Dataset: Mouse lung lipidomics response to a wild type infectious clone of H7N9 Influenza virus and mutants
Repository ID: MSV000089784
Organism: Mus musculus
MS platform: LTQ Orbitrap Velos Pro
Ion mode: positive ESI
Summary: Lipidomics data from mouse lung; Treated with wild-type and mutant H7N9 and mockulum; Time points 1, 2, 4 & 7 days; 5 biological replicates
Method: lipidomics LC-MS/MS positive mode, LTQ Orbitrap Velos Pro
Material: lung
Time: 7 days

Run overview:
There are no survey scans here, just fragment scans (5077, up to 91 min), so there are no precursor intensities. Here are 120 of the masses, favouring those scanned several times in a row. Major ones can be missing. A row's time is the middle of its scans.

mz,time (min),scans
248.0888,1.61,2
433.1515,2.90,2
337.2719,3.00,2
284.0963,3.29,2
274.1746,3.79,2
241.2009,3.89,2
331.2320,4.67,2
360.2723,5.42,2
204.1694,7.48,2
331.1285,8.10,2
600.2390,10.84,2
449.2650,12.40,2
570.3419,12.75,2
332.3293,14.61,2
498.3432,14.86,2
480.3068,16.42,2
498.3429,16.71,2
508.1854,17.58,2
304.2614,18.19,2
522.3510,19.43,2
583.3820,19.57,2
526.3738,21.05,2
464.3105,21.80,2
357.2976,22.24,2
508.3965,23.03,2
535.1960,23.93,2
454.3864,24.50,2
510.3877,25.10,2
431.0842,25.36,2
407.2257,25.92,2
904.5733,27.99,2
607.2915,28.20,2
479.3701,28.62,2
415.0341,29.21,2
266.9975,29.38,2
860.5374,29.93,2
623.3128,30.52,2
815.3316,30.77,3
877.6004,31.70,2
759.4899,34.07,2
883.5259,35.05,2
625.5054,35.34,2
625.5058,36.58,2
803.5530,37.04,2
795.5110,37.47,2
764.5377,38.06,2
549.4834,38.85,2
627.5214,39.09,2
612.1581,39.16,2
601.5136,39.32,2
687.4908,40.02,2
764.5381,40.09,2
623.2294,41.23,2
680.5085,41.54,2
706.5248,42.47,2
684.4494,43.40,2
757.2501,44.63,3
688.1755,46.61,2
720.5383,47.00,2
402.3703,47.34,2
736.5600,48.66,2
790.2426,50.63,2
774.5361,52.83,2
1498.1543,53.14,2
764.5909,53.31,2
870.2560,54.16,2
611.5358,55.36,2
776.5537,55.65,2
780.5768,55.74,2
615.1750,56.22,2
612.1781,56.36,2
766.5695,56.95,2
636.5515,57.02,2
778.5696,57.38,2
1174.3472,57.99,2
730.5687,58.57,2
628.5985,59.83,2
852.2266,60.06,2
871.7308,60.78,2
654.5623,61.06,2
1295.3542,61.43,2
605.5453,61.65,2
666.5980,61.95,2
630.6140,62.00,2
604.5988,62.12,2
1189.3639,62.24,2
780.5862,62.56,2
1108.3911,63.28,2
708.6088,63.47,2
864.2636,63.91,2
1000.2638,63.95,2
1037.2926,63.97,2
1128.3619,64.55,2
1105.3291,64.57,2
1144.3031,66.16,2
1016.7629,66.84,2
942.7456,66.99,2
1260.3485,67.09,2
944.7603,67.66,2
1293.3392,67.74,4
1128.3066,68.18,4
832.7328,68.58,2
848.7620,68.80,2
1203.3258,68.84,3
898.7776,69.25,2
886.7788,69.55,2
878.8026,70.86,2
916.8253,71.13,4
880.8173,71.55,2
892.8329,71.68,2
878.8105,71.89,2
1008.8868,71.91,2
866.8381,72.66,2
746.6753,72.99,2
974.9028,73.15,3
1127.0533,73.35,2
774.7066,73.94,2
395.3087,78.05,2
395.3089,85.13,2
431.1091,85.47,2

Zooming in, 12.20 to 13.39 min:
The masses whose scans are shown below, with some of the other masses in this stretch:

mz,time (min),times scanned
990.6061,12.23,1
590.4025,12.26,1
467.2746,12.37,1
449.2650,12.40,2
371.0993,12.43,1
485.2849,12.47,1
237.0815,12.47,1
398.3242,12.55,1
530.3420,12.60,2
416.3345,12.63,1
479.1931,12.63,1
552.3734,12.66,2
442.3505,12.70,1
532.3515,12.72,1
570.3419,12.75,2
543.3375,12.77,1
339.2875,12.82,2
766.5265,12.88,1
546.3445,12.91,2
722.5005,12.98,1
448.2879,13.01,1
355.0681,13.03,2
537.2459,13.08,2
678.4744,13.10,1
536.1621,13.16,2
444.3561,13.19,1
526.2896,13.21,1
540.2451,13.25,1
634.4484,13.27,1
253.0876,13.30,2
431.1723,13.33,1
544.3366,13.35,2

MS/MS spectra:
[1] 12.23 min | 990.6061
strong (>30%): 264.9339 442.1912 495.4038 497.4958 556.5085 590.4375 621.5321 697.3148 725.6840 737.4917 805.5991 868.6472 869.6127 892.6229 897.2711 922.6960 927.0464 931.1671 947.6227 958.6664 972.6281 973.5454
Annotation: Best ion formula, uncertain: C58H90NO8P2+. Another ion of the same compound would help confirm this.

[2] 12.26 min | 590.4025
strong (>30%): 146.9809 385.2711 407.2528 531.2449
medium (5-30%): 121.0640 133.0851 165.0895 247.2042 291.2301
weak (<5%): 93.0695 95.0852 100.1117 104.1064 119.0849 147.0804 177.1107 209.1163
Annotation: By mass alone: 133.0851 C6H13O3+, 121.0640 C8H9O+.

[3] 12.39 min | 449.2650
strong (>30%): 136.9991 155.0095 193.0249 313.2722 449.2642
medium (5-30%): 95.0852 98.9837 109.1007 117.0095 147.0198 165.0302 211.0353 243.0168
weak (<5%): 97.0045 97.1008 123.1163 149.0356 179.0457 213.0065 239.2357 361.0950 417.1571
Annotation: By mass alone: 109.1007 C8H13+, 95.0852 C7H11+.

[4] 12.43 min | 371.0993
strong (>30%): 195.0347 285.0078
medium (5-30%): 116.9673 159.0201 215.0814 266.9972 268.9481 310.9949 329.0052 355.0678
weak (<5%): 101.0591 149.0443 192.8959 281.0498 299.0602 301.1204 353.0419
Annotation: Reads as siloxane background ion.

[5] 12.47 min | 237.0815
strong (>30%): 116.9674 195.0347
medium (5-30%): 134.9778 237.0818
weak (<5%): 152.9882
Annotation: Reads as inorganic or metal-containing ion.

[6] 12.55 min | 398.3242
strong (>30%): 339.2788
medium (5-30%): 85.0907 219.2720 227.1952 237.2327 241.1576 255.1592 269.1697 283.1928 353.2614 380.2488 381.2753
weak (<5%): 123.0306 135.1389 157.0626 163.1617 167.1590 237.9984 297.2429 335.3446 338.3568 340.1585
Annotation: Ion formula C23H44NO4+; adduct and structure open. A better scan would help confirm this.

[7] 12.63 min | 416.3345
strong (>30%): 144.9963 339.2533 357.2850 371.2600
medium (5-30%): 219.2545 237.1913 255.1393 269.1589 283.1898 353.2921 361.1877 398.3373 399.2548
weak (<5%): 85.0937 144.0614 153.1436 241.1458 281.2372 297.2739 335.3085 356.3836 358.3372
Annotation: Best ion formula, uncertain: C23H46NO5+. A better scan would help confirm this.

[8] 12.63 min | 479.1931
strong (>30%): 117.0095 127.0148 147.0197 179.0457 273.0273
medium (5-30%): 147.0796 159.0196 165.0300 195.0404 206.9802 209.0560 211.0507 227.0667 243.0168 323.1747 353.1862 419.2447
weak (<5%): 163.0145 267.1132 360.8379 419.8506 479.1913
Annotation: Likely formula C21H36O8P2 ([M+H]+, ion C21H37O8P2+).
Peak assignments:
  127.0148: C2H8O4P+
  147.0197: C5H8O3P+
  147.0796: C10H11O+
  159.0196: C6H8O3P+
  163.0145: C5H8O4P+
  165.0300: C5H10O4P+
  179.0457: C6H12O4P+
  195.0404: C6H12O5P+
  206.9802: C2H9O7P2+
  209.0560: C7H14O5P+
  211.0507: C10H12O3P+
  243.0168: C6H13O6P2+
  273.0273: C7H15O7P2+
  323.1747: C18H28O3P+
  353.1862: C19H30O4P+
  479.1913: C21H37O8P2+ (precursor)
Structure candidates for C21H36O8P2 [M+H]+, most likely first:
  COP(=O)(OC)OCC1(CO)COP(Oc2ccc(C(C)(C)C)cc2C(C)(C)C)OC1 (in silico) (13%)
  not listed (87%)

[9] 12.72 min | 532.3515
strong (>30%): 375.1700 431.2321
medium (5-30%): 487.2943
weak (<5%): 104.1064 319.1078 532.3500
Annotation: Losses from the precursor: C2H7N to 487.2943. Candidate ion formulas, none certain: C31H51NO4P+ 0.42.

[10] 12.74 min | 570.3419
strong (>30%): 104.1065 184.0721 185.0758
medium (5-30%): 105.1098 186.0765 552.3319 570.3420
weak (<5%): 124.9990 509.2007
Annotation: A weak lead: LPC 22:6, C30H50NO7P, [M+H]+. What was isolated is the M+2 isotope of that ion.

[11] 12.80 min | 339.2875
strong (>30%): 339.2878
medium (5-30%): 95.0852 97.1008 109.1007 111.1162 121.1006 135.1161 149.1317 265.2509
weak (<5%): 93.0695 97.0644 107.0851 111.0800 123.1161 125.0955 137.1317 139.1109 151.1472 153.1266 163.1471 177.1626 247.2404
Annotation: Likely formula C21H40O4 ([M+H-H2O]+, ion C21H39O3+).
Peak assignments:
  93.0695: C7H9+
  95.0852: C7H11+
  97.0644: C6H9O+
  97.1008: C7H13+
  107.0851: C8H11+
  109.1007: C8H13+
  111.0800: C7H11O+
  111.1162: C8H15+
  121.1006: C9H13+
  123.1161: C9H15+
  125.0955: C8H13O+
  135.1161: C10H15+
  137.1317: C10H17+
  139.1109: C9H15O+
  149.1317: C11H17+
  151.1472: C11H19+
  153.1266: C10H17O+
  163.1471: C12H19+
  177.1626: C13H21+
  247.2404: C18H31+ (C3H8O3 lost)
  265.2509: C18H33O+ (C3H6O2 lost)
  339.2878: C21H39O3+ (precursor)

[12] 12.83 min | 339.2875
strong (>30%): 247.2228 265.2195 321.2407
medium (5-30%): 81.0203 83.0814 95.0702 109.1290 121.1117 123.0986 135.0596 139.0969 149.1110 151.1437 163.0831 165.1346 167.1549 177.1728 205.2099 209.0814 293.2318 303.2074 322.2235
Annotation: Ion formula C21H39O3+; adduct and structure open. A better scan would help confirm this. Some main peaks are unassigned, so the spectrum may be mixed.

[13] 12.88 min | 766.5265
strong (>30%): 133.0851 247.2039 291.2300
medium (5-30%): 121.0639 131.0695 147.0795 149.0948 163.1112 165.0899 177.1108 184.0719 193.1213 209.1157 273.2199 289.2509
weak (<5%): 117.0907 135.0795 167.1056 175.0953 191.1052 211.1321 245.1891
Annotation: [M+NH4]+ of C39H72O13; a weak lead is CCCCCCCCCc1ccc(OCCOCCOCCOCCOCCOCCOCCOCCOCCOCCOCCOCCO)cc1 or something close to it. Class: Phenol ethers.
Peak assignments:
  121.0639: C8H9O+
  131.0695: C6H11O3+
  133.0851: C6H13O3+
  147.0795: C10H11O+
  149.0948: C10H13O+
  163.1112: C11H15O+
  165.0899: C10H13O2+
  175.0953: C8H15O4+
  177.1108: C8H17O4+
  191.1052: C12H15O2+
  193.1213: C12H17O2+
  209.1157: C12H17O3+
  247.2039: C17H27O+
  273.2199: C19H29O+
  289.2509: C20H33O+
  291.2300: C19H31O2+
Structure candidates for C39H72O13 [M+NH4]+, most likely first:
  CCCCCCCCCc1ccc(OCCOCCOCCOCCOCCOCCOCCOCCOCCOCCOCCOCCO)cc1 (23%)
  CCC(C)CCC(CC)c1ccc(OCCOCCOCCOCCOCCOCCOCCOCCOCCOCCOCCOCCO)cc1 (4%)
  CCCCCCC(C)(C)c1ccc(OCCOCCOCCOCCOCCOCCOCCOCCOCCOCCOCCOCCO)cc1 (3%)
  not listed (70%)

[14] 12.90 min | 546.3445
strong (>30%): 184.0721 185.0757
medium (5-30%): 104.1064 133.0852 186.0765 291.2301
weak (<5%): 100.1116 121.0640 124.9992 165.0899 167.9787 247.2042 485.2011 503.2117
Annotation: By mass alone: 133.0852 C6H13O3+, 104.1064 C5H14NO+.

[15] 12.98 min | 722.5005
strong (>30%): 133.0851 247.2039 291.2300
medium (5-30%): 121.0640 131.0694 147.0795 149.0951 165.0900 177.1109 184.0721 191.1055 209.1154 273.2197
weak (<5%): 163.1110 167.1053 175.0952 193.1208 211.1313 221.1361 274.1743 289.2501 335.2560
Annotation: [M+NH4]+ of C37H68O12; a weak lead is CCCCCCCCCc1ccc(OCCOCCOCCOCCOCCOCCOCCOCCOCCOCCOCCO)cc1 or something close to it. Class: Phenol ethers.
Peak assignments:
  121.0640: C8H9O+
  131.0694: C6H11O3+
  133.0851: C6H13O3+
  147.0795: C10H11O+
  149.0951: C10H13O+
  165.0900: C10H13O2+
  177.1109: C8H17O4+
  191.1055: C12H15O2+
  193.1208: C12H17O2+
  209.1154: C12H17O3+
  247.2039: C17H27O+
  273.2197: C19H29O+
  289.2501: C20H33O+
  291.2300: C19H31O2+
Structure candidates for C37H68O12 [M+NH4]+, most likely first:
  CCCCCCCCCc1ccc(OCCOCCOCCOCCOCCOCCOCCOCCOCCOCCOCCO)cc1 (22%)
  CCCCCCC(C)(C)c1ccc(OCCOCCOCCOCCOCCOCCOCCOCCOCCOCCOCCO)cc1 (5%)
  CCC(C)CCC(CC)c1ccc(OCCOCCOCCOCCOCCOCCOCCOCCOCCOCCOCCO)cc1 (5%)
  CCCCCC(C)(CC)c1ccc(OCCOCCOCCOCCOCCOCCOCCOCCOCCOCCOCCO)cc1 (4%)
  not listed (64%)

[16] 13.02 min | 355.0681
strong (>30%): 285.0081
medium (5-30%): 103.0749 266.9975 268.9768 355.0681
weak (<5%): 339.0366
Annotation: Reads as siloxane background ion.

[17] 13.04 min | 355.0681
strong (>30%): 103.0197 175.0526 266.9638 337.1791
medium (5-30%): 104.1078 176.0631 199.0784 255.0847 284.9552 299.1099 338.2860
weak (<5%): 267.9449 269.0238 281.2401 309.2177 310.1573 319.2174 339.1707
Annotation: Reads as siloxane background ion. A better scan would help confirm this.

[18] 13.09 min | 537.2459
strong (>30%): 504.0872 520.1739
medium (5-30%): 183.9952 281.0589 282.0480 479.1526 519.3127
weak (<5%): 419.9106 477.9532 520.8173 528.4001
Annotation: Reads as siloxane background ion. A better scan would help confirm this.

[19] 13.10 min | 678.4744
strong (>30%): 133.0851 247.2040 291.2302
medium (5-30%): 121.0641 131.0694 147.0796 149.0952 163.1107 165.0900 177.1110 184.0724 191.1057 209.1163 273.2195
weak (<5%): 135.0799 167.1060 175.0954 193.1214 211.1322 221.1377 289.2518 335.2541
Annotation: [M+NH4]+ of C35H64O11; a weak lead is CCCCCCCCCc1ccc(OCCOCCOCCOCCOCCOCCOCCOCCOCCOCCO)cc1 or something close to it. Class: Phenol ethers.
Peak assignments:
  121.0641: C8H9O+
  131.0694: C6H11O3+
  133.0851: C6H13O3+
  147.0796: C10H11O+
  149.0952: C10H13O+
  163.1107: C11H15O+
  165.0900: C10H13O2+
  177.1110: C8H17O4+
  191.1057: C12H15O2+
  209.1163: C12H17O3+
  247.2040: C17H27O+
  273.2195: C19H29O+
  291.2302: C19H31O2+
Structure candidates for C35H64O11 [M+NH4]+, most likely first:
  CCCCCCCCCc1ccc(OCCOCCOCCOCCOCCOCCOCCOCCOCCOCCO)cc1 (18%)
  CC(C)CC(C)CC(C)c1ccc(OCCOCCOCCOCCOCCOCCOCCOCCOCCOCCO)cc1 (6%)
  CCC(C)CCC(CC)c1ccc(OCCOCCOCCOCCOCCOCCOCCOCCOCCOCCO)cc1 (6%)
  CCCCCCC(C)(C)c1ccc(OCCOCCOCCOCCOCCOCCOCCOCCOCCOCCO)cc1 (4%)
  CC(C)CCCCCCc1ccc(OCCOCCOCCOCCOCCOCCOCCOCCOCCOCCO)cc1 (3%)
  not listed (63%)

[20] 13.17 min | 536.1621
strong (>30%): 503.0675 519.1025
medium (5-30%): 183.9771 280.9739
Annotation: Reads as siloxane background ion. A better scan would help confirm this.

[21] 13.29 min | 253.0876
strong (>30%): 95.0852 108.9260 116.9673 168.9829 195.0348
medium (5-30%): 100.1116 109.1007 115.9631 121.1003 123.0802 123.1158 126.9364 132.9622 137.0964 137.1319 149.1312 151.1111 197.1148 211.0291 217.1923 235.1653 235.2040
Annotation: By mass alone: 151.1111 C10H15O+, 149.1312 C11H17+, 123.1158 C9H15+, 123.0802 C8H11O+, 121.1003 C9H13+, 109.1007 C8H13+, 95.0852 C7H11+.

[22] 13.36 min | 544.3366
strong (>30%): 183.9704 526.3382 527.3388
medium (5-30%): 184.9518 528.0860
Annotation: Ion formula C28H51NO7P+; adduct and structure open. A better scan would help confirm this.

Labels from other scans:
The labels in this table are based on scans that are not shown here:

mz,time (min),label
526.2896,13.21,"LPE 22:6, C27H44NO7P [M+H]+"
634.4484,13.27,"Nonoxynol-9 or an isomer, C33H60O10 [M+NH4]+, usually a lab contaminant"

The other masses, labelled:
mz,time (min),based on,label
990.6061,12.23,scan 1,tentatively C58H90NO8P2+
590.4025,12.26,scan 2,no label
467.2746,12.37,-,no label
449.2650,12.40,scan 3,no label
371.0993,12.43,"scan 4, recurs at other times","probably a siloxane background ion (perhaps background, or a peak's tail)"
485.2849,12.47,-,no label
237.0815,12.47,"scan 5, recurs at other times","probably an inorganic or metal-containing ion (perhaps background, or a peak's tail)"
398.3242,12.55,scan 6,probably C23H44NO4+
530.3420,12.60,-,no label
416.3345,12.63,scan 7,tentatively C23H46NO5+
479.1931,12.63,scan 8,probably C21H36O8P2 [M+H]+
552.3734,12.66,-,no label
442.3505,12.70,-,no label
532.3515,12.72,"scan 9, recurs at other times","no label (perhaps background, or a peak's tail)"
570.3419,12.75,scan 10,perhaps an isotope peak of C30H51NO7P+
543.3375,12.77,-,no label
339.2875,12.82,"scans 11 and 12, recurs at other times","probably C21H40O4 [M+H-H2O]+ (perhaps background, or a peak's tail)"
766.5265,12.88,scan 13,"tentatively CCCCCCCCCc1ccc(OCCOCCOCCOCCOCCOCCOCCOCCOCCOCCOCCOCCO)cc1 or an isomer, C39H72O13 [M+NH4]+, usually a lab contaminant"
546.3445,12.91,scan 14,no label
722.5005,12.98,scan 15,"tentatively CCCCCCCCCc1ccc(OCCOCCOCCOCCOCCOCCOCCOCCOCCOCCOCCO)cc1 or an isomer, C37H68O12 [M+NH4]+, usually a lab contaminant"
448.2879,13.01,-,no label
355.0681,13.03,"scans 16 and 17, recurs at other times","probably a siloxane background ion (perhaps background, or a peak's tail)"
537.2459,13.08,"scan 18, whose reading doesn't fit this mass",no label
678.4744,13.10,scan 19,"tentatively CCCCCCCCCc1ccc(OCCOCCOCCOCCOCCOCCOCCOCCOCCOCCO)cc1 or an isomer, C35H64O11 [M+NH4]+, usually a lab contaminant"
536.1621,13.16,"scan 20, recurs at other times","probably a siloxane background ion (perhaps background, or a peak's tail)"
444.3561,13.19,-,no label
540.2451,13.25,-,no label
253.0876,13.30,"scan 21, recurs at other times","no label (perhaps background, or a peak's tail)"
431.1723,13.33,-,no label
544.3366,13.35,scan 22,probably C28H51NO7P+